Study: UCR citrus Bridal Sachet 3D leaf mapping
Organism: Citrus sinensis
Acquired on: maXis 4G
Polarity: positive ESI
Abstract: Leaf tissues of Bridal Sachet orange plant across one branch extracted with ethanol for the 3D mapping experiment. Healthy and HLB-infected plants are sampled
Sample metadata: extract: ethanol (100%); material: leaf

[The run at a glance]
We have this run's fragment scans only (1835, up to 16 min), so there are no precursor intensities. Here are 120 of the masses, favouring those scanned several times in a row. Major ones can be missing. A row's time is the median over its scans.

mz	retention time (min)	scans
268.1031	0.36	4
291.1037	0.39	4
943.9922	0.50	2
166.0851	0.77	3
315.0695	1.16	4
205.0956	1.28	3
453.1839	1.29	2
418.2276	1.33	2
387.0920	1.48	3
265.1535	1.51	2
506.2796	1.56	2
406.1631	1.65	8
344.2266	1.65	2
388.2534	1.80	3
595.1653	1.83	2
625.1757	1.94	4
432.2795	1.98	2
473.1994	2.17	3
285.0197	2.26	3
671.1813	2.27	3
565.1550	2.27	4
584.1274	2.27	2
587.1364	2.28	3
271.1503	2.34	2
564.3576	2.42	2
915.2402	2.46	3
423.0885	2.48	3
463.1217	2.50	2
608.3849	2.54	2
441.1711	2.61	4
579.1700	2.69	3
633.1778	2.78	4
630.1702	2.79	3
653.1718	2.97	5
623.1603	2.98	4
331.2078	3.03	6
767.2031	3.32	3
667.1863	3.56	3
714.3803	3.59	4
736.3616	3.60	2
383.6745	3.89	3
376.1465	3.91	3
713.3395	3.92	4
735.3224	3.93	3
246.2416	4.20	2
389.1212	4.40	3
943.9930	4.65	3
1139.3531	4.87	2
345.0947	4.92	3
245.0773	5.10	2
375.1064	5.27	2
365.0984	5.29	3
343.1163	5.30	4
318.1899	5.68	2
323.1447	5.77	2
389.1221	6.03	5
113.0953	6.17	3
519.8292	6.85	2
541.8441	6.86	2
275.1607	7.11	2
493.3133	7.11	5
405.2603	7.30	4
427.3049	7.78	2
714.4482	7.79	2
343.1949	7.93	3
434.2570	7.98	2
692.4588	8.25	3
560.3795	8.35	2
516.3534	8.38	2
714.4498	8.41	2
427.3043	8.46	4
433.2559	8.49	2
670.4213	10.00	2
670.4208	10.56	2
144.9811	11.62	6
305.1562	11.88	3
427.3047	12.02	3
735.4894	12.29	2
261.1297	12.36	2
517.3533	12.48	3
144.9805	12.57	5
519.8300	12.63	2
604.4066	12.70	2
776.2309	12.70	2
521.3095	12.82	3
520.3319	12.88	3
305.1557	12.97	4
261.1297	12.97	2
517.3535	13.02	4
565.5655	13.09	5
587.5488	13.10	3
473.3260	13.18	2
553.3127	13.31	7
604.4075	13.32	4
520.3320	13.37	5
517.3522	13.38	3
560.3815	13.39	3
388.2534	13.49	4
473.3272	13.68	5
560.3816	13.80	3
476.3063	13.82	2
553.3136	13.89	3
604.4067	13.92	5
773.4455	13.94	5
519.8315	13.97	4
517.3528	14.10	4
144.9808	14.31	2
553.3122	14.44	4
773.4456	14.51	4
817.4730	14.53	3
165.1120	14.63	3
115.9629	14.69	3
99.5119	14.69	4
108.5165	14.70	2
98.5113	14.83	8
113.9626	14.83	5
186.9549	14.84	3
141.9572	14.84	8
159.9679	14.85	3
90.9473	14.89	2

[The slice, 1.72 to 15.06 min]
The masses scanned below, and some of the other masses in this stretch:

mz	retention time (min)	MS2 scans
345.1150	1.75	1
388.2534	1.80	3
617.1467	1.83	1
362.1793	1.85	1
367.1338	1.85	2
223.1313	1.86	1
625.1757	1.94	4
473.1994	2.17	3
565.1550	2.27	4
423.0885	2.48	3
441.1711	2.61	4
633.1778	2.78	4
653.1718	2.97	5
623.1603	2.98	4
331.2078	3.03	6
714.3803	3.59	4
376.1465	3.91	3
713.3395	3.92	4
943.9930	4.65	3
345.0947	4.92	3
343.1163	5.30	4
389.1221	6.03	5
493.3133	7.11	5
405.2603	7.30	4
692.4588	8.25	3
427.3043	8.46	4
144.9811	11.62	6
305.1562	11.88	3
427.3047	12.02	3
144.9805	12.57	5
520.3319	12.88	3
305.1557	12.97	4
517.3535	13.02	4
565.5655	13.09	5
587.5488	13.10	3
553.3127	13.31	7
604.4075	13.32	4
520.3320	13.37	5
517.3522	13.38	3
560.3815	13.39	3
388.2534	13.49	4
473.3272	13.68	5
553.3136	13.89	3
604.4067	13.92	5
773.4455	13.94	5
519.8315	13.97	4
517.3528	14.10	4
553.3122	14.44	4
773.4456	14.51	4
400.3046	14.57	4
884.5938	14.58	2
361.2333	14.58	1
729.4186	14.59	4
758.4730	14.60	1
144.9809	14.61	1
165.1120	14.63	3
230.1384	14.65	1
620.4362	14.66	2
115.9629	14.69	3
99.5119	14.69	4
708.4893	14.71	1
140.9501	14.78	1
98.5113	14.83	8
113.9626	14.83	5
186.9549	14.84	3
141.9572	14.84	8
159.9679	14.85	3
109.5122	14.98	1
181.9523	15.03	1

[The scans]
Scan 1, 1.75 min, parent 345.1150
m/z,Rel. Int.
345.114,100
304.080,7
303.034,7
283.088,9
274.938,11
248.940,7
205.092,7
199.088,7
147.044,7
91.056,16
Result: Best ion formula, uncertain: C13H22NaO9+. Another ion of the same compound would help confirm this.

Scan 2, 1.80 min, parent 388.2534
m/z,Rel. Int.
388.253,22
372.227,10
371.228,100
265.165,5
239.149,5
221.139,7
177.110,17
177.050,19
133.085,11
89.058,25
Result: [M+NH4]+ of C16H34O9, probably Octaethylene glycol, OCCOCCOCCOCCOCCOCCOCCOCCO. Likely class: Organooxygen compounds. This scan alone may not settle the call.
Structure candidates for C16H34O9 [M+NH4]+, most likely first: 85% Octaethylene glycol, OCCOCCOCCOCCOCCOCCOCCOCCO | 15% other
Assigned peaks: 89.058 C4H9O2+ | 133.085 C6H13O3+ | 177.110 C8H17O4+ | 239.149 C10H23O6+ | 371.228 C16H35O9+ (NH3 lost) | 388.253 C16H38NO9+ precursor

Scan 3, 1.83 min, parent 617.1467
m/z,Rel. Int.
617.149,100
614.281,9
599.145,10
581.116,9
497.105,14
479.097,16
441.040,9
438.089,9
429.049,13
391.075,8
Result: Best ion formula, uncertain: C27H30NaO15+.
Structure candidates for C27H30O15 [M+Na]+, most likely first: 11% Vicenin 2, O=c1cc(-c2ccc(O)cc2)oc2c(C3OC(CO)C(O)C(O)C3O)c(O)c(C3OC(CO)C(O)C(O)C3O)c(O)c12 | 10% O=c1c(-c2ccc(O)cc2)coc2c(C3OC(CO)C(O)C(O)C3O)c(O)c(C3OC(CO)C(O)C(O)C3O)c(O)c12 | 4% O=c1c(C2OC(CO)C(O)C(O)C2O)c(-c2ccc(O)cc2)oc2cc(O)c(C3OC(CO)C(O)C(O)C3O)c(O)c12 | 75% other
Assigned peaks: 391.075 C20H16NaO7+ | 441.040 C19H14NaO11+ | 617.149 C27H30NaO15+ precursor

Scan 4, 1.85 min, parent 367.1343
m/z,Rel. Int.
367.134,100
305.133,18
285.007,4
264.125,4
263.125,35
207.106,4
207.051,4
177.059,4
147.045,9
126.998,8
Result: Best ion formula, uncertain: C16H24NaO8+. This scan alone may not settle the call.
Assigned peaks: 147.045 C9H7O2+ | 207.051 C7H11O7+ | 305.133 C15H22NaO5+ (CH2O3 lost) | 367.134 C16H24NaO8+ precursor

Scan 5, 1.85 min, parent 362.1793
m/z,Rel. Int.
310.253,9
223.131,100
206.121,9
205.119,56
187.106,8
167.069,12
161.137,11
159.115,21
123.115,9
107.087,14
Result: C16H28NO8+; most likely C16H24O8 as [M+NH4]+. No structure assigned. This scan alone may not settle the call.
Assigned peaks: 123.115 C9H15+ | 159.115 C12H15+ | 167.069 C9H11O3+ | 223.131 C13H19O3+

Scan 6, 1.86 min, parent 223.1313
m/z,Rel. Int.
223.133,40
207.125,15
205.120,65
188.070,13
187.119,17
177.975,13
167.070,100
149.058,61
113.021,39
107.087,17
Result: The ion is C13H19O3+. This scan alone may not settle the call.
Assigned peaks: 107.087 C8H11+ | 149.058 C9H9O2+ (C4H10O lost) | 167.070 C9H11O3+ (C4H8 lost) | 205.120 C13H17O2+ (H2O lost) | 223.133 C13H19O3+ precursor

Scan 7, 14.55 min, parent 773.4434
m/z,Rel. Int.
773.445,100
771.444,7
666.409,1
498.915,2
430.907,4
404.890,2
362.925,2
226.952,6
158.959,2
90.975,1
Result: Best ion formula, uncertain: C41H66NaO12+. This scan alone may not settle the call.

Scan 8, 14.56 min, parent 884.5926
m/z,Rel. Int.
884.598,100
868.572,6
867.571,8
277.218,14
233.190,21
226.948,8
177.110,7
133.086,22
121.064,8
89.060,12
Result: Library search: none. No formula scored well. Small ions: 89.060 C4H9O2+. Possible markers: 89.060 (polyethylene glycol unit).

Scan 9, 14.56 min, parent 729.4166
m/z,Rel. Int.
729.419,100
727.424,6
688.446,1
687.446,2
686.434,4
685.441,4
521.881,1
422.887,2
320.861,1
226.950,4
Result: Best ion formula, uncertain: C39H62NaO11+. This scan alone may not settle the call.

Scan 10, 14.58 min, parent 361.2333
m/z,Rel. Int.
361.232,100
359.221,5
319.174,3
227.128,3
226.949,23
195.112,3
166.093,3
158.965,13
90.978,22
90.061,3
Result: Best ion formula, uncertain: C20H34NaO4+. This scan alone may not settle the call.

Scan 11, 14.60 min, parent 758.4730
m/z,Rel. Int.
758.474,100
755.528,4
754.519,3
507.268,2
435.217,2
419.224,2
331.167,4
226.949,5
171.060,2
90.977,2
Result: The ion is C32H72NO18+. Another ion of the same compound would help confirm this.

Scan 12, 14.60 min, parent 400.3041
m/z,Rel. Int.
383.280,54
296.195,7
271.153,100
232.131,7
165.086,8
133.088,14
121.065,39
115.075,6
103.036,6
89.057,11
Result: [M+NH4]+ of C22H38O5; best candidate, uncertain: Triton X-45(n=4), CC(C)(C)CC(C)(C)c1ccc(OCCOCCOCCOCCO)cc1. Likely class: Benzene and substituted derivatives.
Structure candidates for C22H38O5 [M+NH4]+, most likely first: 54% Triton X-45(n=4), CC(C)(C)CC(C)(C)c1ccc(OCCOCCOCCOCCO)cc1 | 46% other
Assigned peaks: 115.075 C6H11O2+ | 121.065 C8H9O+ | 271.153 C14H23O5+ | 383.280 C22H39O5+ (NH3 lost)

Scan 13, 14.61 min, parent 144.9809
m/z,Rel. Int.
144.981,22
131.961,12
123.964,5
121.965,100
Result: Likely inorganic or metal-containing ion.

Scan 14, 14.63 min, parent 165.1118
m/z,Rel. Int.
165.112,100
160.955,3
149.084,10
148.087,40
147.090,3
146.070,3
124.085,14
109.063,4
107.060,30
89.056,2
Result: The ion is C8H13N4+. This scan alone may not settle the call.
Assigned peaks: 107.060 C6H7N2+ (C2H6N2 lost) | 148.087 C8H10N3+ (NH3 lost) | 165.112 C8H13N4+ precursor

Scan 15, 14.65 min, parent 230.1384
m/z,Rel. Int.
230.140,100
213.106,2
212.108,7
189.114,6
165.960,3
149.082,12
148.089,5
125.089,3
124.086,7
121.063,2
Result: The ion is C12H16N5+. Likely class: Diazines. This scan alone may not settle the call.
Assigned peaks: 124.086 C6H10N3+ | 149.082 C7H9N4+ (C5H7N lost) | 189.114 C10H13N4+ (C2H3N lost) | 230.140 C12H16N5+ precursor

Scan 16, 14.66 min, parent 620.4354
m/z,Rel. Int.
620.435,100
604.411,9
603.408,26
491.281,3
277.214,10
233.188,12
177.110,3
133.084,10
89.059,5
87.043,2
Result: [M+NH4]+ of C32H58O10; best candidate, uncertain: Igepal CA, CC(C)(C)CC(C)(C)c1ccc(OCCOCCOCCOCCOCCOCCOCCOCCOCCO)cc1. Likely class: Benzene and substituted derivatives.
Structure candidates for C32H58O10 [M+NH4]+, most likely first: 58% Igepal CA, CC(C)(C)CC(C)(C)c1ccc(OCCOCCOCCOCCOCCOCCOCCOCCOCCO)cc1 | 13% CCCCCCCCc1ccc(OCCOCCOCCOCCOCCOCCOCCOCCOCCO)cc1 | 29% other
Assigned peaks: 87.043 C4H7O2+ | 89.059 C4H9O2+ | 133.084 C6H13O3+ | 177.110 C8H17O4+ | 233.188 C16H25O+ | 277.214 C18H29O2+ | 491.281 C24H43O10+ | 603.408 C32H59O10+ (NH3 lost)

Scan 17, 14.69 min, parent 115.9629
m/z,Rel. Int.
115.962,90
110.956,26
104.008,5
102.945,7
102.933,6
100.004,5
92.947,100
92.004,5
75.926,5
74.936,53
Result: Likely inorganic or metal-containing ion.

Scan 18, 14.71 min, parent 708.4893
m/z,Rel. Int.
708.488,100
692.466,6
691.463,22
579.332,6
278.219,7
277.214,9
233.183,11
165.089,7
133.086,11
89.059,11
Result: C36H70NO12+; most likely C36H66O12 as [M+NH4]+. No structure assigned. This scan alone may not settle the call.
Structure candidates for C36H66O12 [M+NH4]+, most likely first: 30% Octoxynol-11, CC(C)(C)CC(C)(C)c1ccc(OCCOCCOCCOCCOCCOCCOCCOCCOCCOCCOCCO)cc1 | 26% CCCCCCCCc1ccc(OCCOCCOCCOCCOCCOCCOCCOCCOCCOCCOCCO)cc1 | 44% other
Assigned peaks: 89.059 C4H9O2+ | 133.086 C6H13O3+ | 165.089 C10H13O2+ | 277.214 C18H29O2+ | 579.332 C28H51O12+ | 691.463 C36H67O12+ (NH3 lost) | 708.488 C36H70NO12+ precursor

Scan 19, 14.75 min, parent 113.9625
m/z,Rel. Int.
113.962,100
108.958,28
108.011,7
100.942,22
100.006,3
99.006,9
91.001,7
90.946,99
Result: Probably not a sample metabolite as such: iron adduct ion, FeC2H4NO+. This scan alone may not settle the call.

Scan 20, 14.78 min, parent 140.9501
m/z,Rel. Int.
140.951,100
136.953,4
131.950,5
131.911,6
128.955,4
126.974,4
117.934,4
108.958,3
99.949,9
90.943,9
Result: Likely inorganic or metal-containing ion. This scan alone may not settle the call.

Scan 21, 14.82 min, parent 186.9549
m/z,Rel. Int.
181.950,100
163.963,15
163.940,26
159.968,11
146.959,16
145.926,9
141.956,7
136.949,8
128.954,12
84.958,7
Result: Likely inorganic or metal-containing ion.

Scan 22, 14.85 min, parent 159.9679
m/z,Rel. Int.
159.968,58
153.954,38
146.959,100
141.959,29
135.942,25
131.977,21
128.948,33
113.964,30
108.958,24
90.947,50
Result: Likely inorganic or metal-containing ion.

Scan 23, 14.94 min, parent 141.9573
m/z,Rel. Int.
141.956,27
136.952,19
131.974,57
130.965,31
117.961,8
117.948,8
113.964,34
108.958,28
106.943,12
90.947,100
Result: Likely inorganic or metal-containing ion.

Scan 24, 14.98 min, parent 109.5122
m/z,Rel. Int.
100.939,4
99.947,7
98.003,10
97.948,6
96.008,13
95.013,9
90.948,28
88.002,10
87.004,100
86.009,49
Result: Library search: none. No formula scored well.

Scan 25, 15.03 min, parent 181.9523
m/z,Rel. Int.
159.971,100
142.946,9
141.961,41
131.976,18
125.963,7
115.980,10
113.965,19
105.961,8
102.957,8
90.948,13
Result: Likely inorganic or metal-containing ion.

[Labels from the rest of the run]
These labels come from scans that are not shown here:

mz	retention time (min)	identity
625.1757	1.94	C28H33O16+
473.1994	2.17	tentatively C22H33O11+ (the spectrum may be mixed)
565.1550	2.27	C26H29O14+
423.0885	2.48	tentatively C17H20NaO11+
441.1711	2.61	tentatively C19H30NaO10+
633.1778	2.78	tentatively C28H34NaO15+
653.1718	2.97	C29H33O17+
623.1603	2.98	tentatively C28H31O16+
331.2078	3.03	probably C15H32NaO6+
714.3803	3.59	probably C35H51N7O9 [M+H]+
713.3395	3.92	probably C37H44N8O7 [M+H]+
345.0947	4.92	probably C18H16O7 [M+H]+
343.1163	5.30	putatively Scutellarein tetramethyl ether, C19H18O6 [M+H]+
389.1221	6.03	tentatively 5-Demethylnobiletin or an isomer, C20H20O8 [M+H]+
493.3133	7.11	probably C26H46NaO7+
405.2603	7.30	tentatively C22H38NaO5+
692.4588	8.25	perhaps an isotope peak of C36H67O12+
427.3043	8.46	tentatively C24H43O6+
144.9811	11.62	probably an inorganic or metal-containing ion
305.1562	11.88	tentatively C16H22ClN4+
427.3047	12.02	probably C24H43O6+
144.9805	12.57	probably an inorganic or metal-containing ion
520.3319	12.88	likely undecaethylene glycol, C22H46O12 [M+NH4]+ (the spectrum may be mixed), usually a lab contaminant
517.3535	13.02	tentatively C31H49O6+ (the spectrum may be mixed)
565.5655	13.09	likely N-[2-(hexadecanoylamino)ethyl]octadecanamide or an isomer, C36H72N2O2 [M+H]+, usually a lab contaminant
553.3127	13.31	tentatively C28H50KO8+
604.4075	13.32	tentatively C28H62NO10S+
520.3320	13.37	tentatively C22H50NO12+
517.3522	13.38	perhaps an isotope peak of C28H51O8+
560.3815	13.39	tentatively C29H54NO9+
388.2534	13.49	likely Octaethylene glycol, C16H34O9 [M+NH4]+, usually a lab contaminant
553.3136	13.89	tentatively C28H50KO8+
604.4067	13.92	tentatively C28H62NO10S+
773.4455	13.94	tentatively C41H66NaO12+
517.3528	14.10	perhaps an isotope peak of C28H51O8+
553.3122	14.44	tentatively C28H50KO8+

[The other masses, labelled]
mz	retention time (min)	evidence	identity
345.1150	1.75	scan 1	tentatively C13H22NaO9+
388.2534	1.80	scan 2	likely Octaethylene glycol, C16H34O9 [M+NH4]+, usually a lab contaminant
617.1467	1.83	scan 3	tentatively C27H30NaO15+
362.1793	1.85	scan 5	probably C16H24O8 [M+NH4]+
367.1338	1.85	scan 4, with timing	probably [M+Na]+ of the molecule that gives 362.1793 (C16H24O8)
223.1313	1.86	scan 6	probably C13H19O3+
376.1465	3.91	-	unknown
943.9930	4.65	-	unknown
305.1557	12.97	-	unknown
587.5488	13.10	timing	probably [M+Na]+ of the molecule that gives 565.5655 (likely N-[2-(hexadecanoylamino)ethyl]octadecanamide or an isomer), usually a lab contaminant
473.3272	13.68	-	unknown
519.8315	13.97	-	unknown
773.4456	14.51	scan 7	tentatively C41H66NaO12+
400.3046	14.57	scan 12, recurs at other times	tentatively Triton X-45(n=4), C22H38O5 [M+NH4]+, usually a lab contaminant (perhaps background, or a peak's tail)
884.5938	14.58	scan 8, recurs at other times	unknown (perhaps background, or a peak's tail)
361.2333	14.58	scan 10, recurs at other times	tentatively C20H34NaO4+ (perhaps background, or a peak's tail)
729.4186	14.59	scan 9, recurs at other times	tentatively C39H62NaO11+ (perhaps background, or a peak's tail)
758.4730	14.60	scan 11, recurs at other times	probably C32H72NO18+ (perhaps background, or a peak's tail)
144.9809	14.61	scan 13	probably an inorganic or metal-containing ion
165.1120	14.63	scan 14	probably C8H13N4+
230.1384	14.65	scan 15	probably C12H16N5+
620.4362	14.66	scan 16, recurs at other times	tentatively Igepal CA, C32H58O10 [M+NH4]+, usually a lab contaminant (perhaps background, or a peak's tail)
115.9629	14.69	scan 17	probably an inorganic or metal-containing ion
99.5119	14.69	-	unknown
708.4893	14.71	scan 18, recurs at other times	probably C36H66O12 [M+NH4]+ (perhaps background, or a peak's tail)
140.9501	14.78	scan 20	probably an inorganic or metal-containing ion
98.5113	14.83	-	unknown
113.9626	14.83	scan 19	probably an iron adduct ion
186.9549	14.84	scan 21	probably an inorganic or metal-containing ion
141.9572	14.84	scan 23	probably an inorganic or metal-containing ion
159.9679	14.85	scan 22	probably an inorganic or metal-containing ion
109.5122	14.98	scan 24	unknown
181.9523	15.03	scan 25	probably an inorganic or metal-containing ion

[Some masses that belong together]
- At 1.85 min, 2 masses probably come from one molecule, C16H24O8: 362.1793 [M+NH4]+ and 367.1338 [M+Na]+.
- At 13.09 min, 2 masses probably come from one molecule, likely N-[2-(hexadecanoylamino)ethyl]octadecanamide or an isomer (C36H72N2O2), usually a lab contaminant: 565.5655 [M+H]+ and 587.5488 [M+Na]+.